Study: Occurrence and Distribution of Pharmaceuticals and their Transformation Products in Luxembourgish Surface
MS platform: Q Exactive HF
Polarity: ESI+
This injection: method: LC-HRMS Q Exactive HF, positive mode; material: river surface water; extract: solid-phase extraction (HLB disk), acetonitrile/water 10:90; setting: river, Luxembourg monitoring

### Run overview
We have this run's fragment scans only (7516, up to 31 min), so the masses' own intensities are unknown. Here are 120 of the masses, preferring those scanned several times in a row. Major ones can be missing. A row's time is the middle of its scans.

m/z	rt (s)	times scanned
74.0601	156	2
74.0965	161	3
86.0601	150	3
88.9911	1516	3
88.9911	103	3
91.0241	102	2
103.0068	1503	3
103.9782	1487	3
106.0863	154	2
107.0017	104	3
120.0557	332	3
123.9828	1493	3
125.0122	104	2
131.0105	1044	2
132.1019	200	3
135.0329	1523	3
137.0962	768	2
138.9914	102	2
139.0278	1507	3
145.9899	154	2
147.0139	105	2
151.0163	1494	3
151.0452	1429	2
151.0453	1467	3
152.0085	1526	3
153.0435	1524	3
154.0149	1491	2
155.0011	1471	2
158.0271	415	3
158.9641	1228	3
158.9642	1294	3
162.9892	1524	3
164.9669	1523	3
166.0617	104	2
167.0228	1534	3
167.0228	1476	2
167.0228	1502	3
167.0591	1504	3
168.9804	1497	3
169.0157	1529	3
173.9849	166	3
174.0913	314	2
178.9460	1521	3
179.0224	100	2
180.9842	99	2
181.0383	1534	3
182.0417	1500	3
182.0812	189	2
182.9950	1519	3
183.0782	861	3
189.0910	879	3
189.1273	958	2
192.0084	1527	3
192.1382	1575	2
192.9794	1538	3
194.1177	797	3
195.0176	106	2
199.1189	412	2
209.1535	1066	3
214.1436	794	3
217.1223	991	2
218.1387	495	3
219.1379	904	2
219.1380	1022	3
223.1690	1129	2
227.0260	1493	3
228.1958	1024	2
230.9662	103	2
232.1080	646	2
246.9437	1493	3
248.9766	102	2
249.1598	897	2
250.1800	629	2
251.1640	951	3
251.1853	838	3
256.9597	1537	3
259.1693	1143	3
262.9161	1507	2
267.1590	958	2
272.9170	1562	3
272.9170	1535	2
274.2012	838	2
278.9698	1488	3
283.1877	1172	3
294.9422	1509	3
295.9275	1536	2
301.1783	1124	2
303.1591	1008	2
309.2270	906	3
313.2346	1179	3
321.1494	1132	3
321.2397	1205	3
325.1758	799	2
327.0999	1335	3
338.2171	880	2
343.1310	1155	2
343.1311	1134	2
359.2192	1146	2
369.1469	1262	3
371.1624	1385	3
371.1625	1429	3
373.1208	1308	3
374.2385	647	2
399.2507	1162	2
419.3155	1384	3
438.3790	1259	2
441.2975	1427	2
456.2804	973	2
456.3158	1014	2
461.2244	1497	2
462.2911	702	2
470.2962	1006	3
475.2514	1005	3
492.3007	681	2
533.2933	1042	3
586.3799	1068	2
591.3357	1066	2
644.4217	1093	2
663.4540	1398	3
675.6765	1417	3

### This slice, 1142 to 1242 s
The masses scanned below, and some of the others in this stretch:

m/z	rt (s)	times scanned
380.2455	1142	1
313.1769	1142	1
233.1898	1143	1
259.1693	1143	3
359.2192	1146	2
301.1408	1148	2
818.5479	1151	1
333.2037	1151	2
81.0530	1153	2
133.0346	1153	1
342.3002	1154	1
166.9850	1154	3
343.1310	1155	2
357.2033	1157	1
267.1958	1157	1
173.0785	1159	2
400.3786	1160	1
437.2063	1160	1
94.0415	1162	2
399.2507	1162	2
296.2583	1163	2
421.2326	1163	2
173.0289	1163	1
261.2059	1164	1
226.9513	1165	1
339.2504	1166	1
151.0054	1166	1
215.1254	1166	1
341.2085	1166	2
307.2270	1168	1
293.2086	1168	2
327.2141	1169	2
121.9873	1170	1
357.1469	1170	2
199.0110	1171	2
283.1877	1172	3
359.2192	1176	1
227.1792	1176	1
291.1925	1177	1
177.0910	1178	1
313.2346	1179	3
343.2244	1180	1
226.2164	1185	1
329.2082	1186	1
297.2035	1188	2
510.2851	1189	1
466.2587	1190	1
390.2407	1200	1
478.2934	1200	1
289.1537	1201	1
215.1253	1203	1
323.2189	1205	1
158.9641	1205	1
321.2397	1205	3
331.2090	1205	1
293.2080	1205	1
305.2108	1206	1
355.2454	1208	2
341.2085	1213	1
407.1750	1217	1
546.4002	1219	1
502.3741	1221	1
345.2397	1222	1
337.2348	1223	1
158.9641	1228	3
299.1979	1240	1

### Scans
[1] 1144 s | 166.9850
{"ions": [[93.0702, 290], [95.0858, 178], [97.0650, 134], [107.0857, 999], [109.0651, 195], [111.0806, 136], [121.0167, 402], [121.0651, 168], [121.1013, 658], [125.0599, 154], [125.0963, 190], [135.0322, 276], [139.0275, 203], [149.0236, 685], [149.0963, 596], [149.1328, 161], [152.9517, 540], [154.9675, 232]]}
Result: Reads as inorganic or metal-containing ion. A better scan would help confirm this. (p = 0.78)

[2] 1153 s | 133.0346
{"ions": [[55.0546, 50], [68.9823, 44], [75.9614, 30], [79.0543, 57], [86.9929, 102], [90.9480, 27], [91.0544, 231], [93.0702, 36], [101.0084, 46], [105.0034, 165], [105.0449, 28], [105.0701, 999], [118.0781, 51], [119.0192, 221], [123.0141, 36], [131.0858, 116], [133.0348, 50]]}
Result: Reads as magnesium adduct ion (MgC3H9O4+). A better scan would help confirm this. (p = 0.81)

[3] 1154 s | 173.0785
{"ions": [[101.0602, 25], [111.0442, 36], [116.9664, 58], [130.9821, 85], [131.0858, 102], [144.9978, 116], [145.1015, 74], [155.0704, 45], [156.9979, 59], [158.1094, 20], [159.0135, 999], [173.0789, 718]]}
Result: Best ion formula, uncertain: C6H14NaO4+. Another ion of the same compound would help confirm this.

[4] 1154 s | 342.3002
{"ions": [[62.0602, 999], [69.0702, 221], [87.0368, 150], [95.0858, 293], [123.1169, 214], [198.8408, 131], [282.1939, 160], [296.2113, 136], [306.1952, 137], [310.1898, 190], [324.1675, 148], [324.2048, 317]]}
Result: Tentatively the lipid NAE 18:1;O (C20H39NO3, [M+H]+). (p = 0.51).
Peak assignments: 62.0602 = C2H8NO+; 69.0702 = C5H9+; 95.0858 = C7H11+; 123.1169 = C9H15+

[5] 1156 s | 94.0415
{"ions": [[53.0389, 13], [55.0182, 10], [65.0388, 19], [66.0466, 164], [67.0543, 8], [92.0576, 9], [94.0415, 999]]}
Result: Mass differences fit CO to 66.0466. Small ions: 65.0388 C5H5+, 55.0182 C3H3O+, 53.0389 C4H5+.

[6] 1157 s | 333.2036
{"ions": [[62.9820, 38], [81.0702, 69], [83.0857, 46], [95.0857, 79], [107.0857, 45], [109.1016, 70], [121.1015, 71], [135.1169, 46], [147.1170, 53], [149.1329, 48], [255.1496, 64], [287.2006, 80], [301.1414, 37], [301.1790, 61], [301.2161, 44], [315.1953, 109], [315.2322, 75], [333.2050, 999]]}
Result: Best ion formula, uncertain: C18H30NaO4+. (p = 0.57).
Peak assignments: 81.0702 = C6H9+; 83.0857 = C6H11+; 95.0857 = C7H11+; 107.0857 = C8H11+; 109.1016 = C8H13+; 121.1015 = C9H13+; 135.1169 = C10H15+ (loss of C8H15NaO4); 147.1170 = C11H15+ (loss of C7H15NaO4); 149.1329 = C11H17+ (loss of C7H13NaO4); 301.1790 = C17H26NaO3+ (loss of CH4O); 333.2050 = C18H30NaO4+ precursor

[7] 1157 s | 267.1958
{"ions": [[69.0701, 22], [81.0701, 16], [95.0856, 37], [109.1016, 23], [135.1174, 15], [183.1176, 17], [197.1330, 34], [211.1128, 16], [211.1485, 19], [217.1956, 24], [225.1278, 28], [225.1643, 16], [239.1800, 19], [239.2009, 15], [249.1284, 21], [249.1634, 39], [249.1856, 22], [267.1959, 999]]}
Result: Best ion formula, uncertain: C16H27O3+. (p = 0.78).
Peak assignments: 69.0701 = C5H9+ (loss of C11H18O3); 81.0701 = C6H9+ (loss of C10H18O3); 95.0856 = C7H11+ (loss of C9H16O3); 109.1016 = C8H13+ (loss of C8H14O3); 135.1174 = C10H15+ (loss of C6H12O3); 183.1176 = C14H15+; 197.1330 = C15H17+; 239.2009 = C15H27O2+ (loss of CO); 249.1856 = C16H25O2+ (loss of H2O); 267.1959 = C16H27O3+ precursor

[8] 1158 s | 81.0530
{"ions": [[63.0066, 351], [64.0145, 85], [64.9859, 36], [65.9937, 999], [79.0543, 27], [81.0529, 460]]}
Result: Best ion formula, uncertain: C5H6N+. The selected precursor is its M+1 isotope peak.

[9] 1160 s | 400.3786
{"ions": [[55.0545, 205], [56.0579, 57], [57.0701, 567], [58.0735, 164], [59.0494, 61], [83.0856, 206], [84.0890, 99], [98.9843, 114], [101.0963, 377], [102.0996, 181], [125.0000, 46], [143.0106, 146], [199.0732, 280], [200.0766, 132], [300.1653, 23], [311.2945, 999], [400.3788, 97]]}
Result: Composition C24H50NO3+; not identified further. (p = 0.98).
Structure candidates for C24H50NO3 [M]+, most likely first: 2-hydroxyethyl-dimethyl-(2-octadecanoyloxyethyl)azanium, CCCCCCCCCCCCCCCCCC(=O)OCC[N+](C)(C)CCO 18%; something else 82%
Peak assignments: 55.0545 = C4H7+; 57.0701 = C4H9+; 59.0494 = C3H7O+; 83.0856 = C6H11+; 101.0963 = C6H13O+; 311.2945 = C20H39O2+ (loss of C4H11NO); 400.3788 = C24H50NO3+ precursor

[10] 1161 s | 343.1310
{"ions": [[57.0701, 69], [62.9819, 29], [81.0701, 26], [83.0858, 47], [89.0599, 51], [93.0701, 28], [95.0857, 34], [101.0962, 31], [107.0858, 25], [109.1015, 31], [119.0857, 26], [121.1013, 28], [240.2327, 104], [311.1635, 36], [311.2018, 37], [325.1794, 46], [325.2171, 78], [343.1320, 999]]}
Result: Small ions: 121.1013 C9H13+, 119.0857 C9H11+, 109.1015 C8H13+, 107.0858 C8H11+, 101.0962 C6H13O+, 95.0857 C7H11+, 93.0701 C7H9+, 89.0599 C4H9O2+, 83.0858 C6H11+, 81.0701 C6H9+, 57.0701 C4H9+. Often a marker: 89.0599 (polyethylene glycol unit); isomers are possible.

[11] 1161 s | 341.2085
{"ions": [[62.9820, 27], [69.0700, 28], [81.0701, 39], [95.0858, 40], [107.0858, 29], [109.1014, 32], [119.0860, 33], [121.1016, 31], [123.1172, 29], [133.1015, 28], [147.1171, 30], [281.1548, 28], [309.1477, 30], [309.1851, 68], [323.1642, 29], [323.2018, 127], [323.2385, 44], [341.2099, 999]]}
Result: Ion C20H30NaO3+, likely [M+Na]+ of C20H30O3; structure open. (p = 0.79).
Peak assignments: 69.0700 = C5H9+; 81.0701 = C6H9+; 95.0858 = C7H11+; 107.0858 = C8H11+; 109.1014 = C8H13+; 119.0860 = C9H11+; 121.1016 = C9H13+; 123.1172 = C9H15+; 133.1015 = C10H13+; 147.1171 = C11H15+ (loss of C9H15NaO3); 341.2099 = C20H30NaO3+ precursor

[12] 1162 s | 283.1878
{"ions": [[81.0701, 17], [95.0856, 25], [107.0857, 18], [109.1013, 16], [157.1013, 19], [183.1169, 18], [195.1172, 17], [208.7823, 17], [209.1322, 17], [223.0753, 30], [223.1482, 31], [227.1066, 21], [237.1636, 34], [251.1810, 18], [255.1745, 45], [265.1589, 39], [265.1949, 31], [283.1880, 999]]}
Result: Small ions: 81.0701 C6H9+.

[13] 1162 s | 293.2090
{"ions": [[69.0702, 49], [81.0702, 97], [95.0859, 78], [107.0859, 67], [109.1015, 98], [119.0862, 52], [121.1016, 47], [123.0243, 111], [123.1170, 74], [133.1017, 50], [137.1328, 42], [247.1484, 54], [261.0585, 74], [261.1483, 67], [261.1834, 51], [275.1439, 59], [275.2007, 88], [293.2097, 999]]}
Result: Best ion formula, uncertain: C16H30NaO3+. Another ion of the same compound would help confirm this. (p = 0.76).
Peak assignments: 69.0702 = C5H9+; 81.0702 = C6H9+; 95.0859 = C7H11+ (loss of C9H19NaO3); 107.0859 = C8H11+; 109.1015 = C8H13+ (loss of C8H17NaO3); 119.0862 = C9H11+; 121.1016 = C9H13+; 123.1170 = C9H15+ (loss of C7H15NaO3); 133.1017 = C10H13+; 137.1328 = C10H17+ (loss of C6H13NaO3); 261.1834 = C15H26NaO2+ (loss of CH4O); 293.2097 = C16H30NaO3+ precursor

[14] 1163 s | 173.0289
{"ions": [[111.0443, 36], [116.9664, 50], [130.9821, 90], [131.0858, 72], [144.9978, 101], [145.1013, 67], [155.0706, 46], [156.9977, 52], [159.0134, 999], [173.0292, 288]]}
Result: Mass differences fit C2H4 to 144.9978.

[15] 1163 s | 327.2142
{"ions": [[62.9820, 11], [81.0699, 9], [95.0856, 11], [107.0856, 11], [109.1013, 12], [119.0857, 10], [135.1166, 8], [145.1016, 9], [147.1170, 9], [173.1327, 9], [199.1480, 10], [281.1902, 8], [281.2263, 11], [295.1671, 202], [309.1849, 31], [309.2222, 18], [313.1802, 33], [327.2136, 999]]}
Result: Small ions: 109.1013 C8H13+, 107.0856 C8H11+, 95.0856 C7H11+.

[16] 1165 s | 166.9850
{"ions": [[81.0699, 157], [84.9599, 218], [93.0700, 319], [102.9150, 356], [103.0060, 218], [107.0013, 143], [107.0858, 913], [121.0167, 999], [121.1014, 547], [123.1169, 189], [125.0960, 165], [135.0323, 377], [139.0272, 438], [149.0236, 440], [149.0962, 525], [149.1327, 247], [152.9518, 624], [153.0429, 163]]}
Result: Reads as inorganic or metal-containing ion. A better scan would help confirm this. (p = 0.78)

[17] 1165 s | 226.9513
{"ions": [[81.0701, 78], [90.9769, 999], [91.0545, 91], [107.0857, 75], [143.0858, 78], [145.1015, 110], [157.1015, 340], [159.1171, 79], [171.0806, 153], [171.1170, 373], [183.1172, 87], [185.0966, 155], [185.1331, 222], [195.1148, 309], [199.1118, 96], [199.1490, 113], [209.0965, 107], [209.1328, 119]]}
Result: Reads as salt cluster ion. (p = 0.95)

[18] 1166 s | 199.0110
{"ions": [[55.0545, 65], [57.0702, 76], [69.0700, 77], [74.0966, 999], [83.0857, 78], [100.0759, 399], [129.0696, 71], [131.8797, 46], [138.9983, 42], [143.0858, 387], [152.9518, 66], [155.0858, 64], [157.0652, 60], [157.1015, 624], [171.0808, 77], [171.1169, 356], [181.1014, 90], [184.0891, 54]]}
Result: Reads as nickel adduct ion (NiC4H13O5+). A better scan would help confirm this. (p = 0.72)

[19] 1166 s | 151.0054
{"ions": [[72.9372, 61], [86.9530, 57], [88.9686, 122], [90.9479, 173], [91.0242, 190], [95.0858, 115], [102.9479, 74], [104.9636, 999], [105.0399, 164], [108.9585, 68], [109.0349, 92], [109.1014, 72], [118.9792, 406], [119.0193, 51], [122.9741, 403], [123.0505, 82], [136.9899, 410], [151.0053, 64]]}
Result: Reads as iron adduct ion (FeC3H11O3+). (p = 0.97)

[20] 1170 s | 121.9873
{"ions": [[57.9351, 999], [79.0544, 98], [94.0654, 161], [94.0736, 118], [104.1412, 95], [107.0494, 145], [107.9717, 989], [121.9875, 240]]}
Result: Reads as inorganic or metal-containing ion. A better scan would help confirm this. (p = 0.78)

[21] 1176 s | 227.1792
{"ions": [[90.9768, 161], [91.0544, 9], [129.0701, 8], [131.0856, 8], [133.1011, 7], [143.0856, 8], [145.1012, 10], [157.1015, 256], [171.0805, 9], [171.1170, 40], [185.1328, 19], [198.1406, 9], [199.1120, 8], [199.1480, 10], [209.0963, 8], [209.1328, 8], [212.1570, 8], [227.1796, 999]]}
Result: Composition C17H23+; not identified further. (p = 0.98).
Peak assignments: 157.1015 = C12H13+ (loss of C5H10); 171.1170 = C13H15+ (loss of C4H8); 185.1328 = C14H17+ (loss of C3H6); 227.1796 = C17H23+ precursor

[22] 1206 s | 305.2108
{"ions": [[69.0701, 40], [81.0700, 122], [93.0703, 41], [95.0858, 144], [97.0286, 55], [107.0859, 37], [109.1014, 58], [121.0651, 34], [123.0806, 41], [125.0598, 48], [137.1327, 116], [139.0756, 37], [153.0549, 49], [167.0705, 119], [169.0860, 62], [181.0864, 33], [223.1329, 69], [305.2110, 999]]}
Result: Composition C19H29O3+; not identified further. (p = 0.98).
Peak assignments: 69.0701 = C5H9+; 81.0700 = C6H9+; 93.0703 = C7H9+; 95.0858 = C7H11+; 97.0286 = C5H5O2+; 107.0859 = C8H11+ (loss of C11H18O3); 109.1014 = C8H13+ (loss of C11H16O3); 121.0651 = C8H9O+ (loss of C11H20O2); 123.0806 = C8H11O+ (loss of C11H18O2); 125.0598 = C7H9O2+ (loss of C12H20O); 137.1327 = C10H17+ (loss of C9H12O3); 139.0756 = C8H11O2+ (loss of C11H18O); 153.0549 = C8H9O3+ (loss of C11H20); 167.0705 = C9H11O3+ (loss of C10H18); 169.0860 = C9H13O3+ (loss of C10H16); 181.0864 = C10H13O3+ (loss of C9H16); 223.1329 = C13H19O3+ (loss of C6H10); 305.2110 = C19H29O3+ precursor

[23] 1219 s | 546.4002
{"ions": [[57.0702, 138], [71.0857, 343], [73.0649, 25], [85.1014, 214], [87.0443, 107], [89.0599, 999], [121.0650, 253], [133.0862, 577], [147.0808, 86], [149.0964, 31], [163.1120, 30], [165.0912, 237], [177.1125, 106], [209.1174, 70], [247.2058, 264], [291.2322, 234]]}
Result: Ion C29H56NO8+, likely [M+NH4]+ of C29H52O8; structure open. (p = 0.98). Class: Phenol ethers.
Structure candidates for C29H52O8 [M+NH4]+, most likely first: CCCCCCCCCc1ccc(OCCOCCOCCOCCOCCOCCOCCO)cc1 49%; CCCCCCC(C)(C)c1ccc(OCCOCCOCCOCCOCCOCCOCCO)cc1 6%; CCC(C)CCC(CC)c1ccc(OCCOCCOCCOCCOCCOCCOCCO)cc1 5%; CC(C)CCCCCCc1ccc(OCCOCCOCCOCCOCCOCCOCCO)cc1 3%; something else 37%
Peak assignments: 57.0702 = C4H9+; 71.0857 = C5H11+; 85.1014 = C6H13+; 87.0443 = C4H7O2+; 121.0650 = C8H9O+; 147.0808 = C10H11O+; 165.0912 = C10H13O2+; 209.1174 = C12H17O3+; 247.2058 = C17H27O+; 291.2322 = C19H31O2+

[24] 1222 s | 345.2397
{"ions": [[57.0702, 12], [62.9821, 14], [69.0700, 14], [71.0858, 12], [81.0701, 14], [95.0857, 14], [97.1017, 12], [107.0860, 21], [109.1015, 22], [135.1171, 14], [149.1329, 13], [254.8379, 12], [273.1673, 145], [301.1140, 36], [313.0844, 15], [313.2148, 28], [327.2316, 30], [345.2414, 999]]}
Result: Best ion formula, uncertain: C20H34NaO3+. Another ion of the same compound would help confirm this.

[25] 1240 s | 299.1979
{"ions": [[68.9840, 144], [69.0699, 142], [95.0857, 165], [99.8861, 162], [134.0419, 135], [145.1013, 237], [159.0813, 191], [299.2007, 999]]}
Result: Composition C18H28NaO2+; not identified further. Another ion of the same compound would help confirm this. (p = 0.98).
Peak assignments: 69.0699 = C5H9+; 95.0857 = C7H11+; 145.1013 = C11H13+ (loss of C7H15NaO2); 159.0813 = C11H11O+; 299.2007 = C18H28NaO2+ precursor

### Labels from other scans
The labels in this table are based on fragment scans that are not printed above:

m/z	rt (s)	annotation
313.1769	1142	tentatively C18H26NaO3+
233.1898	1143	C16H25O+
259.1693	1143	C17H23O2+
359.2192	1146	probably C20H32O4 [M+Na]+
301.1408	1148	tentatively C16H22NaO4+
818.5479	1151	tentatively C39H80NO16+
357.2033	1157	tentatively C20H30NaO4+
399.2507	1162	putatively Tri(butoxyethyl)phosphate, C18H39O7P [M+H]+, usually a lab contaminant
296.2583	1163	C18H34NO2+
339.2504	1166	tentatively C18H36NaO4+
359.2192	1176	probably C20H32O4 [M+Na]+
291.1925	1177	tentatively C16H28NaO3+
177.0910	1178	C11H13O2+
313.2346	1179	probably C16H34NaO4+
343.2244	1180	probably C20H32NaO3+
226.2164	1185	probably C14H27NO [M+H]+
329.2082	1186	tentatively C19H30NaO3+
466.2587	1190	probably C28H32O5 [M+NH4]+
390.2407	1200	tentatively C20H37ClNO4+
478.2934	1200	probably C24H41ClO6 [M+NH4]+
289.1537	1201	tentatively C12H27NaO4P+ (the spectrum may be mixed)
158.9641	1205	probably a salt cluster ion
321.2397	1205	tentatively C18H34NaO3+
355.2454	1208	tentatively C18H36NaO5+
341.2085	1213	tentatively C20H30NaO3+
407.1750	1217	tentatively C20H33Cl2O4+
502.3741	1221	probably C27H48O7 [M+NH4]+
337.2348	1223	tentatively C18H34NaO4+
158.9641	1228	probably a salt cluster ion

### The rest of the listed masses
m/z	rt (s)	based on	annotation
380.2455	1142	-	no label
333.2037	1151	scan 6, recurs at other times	tentatively C18H30NaO4+ (perhaps background, or a peak's tail)
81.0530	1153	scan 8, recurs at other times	perhaps an isotope peak of C5H6N+ (perhaps background, or a peak's tail)
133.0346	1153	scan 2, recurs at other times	probably a magnesium adduct ion (perhaps background, or a peak's tail)
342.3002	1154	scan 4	tentatively NAE 18:1;O, C20H39NO3 [M+H]+
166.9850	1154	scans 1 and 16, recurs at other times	probably an inorganic or metal-containing ion (perhaps background, or a peak's tail)
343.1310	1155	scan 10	no label
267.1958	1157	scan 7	tentatively C16H27O3+
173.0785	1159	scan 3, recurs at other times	tentatively C6H14NaO4+ (perhaps background, or a peak's tail)
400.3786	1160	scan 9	C24H50NO3+
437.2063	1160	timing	probably [M+K]+ of the molecule that gives 399.2507 (putatively Tri(butoxyethyl)phosphate), usually a lab contaminant
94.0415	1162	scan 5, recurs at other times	no label (perhaps background, or a peak's tail)
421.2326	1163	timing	probably [M+Na]+ of the molecule that gives 399.2507 (putatively Tri(butoxyethyl)phosphate), usually a lab contaminant
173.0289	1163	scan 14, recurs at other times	no label (perhaps background, or a peak's tail)
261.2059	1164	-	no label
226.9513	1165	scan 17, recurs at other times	probably a salt cluster ion (perhaps background, or a peak's tail)
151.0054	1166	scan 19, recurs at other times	probably an iron adduct ion (perhaps background, or a peak's tail)
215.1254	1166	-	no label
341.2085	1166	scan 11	probably C20H30O3 [M+Na]+
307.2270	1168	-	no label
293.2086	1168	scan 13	tentatively C16H30NaO3+
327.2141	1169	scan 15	no label
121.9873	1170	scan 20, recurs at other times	probably an inorganic or metal-containing ion (perhaps background, or a peak's tail)
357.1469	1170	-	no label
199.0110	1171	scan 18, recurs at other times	probably a nickel adduct ion (perhaps background, or a peak's tail)
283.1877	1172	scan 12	no label
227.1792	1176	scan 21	C17H23+
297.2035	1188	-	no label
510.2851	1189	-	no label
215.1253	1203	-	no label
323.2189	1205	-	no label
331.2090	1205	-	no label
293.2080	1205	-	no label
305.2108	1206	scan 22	C19H29O3+
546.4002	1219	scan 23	probably C29H52O8 [M+NH4]+
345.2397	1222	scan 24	tentatively C20H34NaO3+
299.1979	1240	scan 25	probably C18H28NaO2+

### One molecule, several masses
- At 1162 s, 3 masses probably come from one molecule, putatively Tri(butoxyethyl)phosphate (C18H39O7P), usually a lab contaminant: 399.2507 [M+H]+, 421.2326 [M+Na]+ and 437.2063 [M+K]+.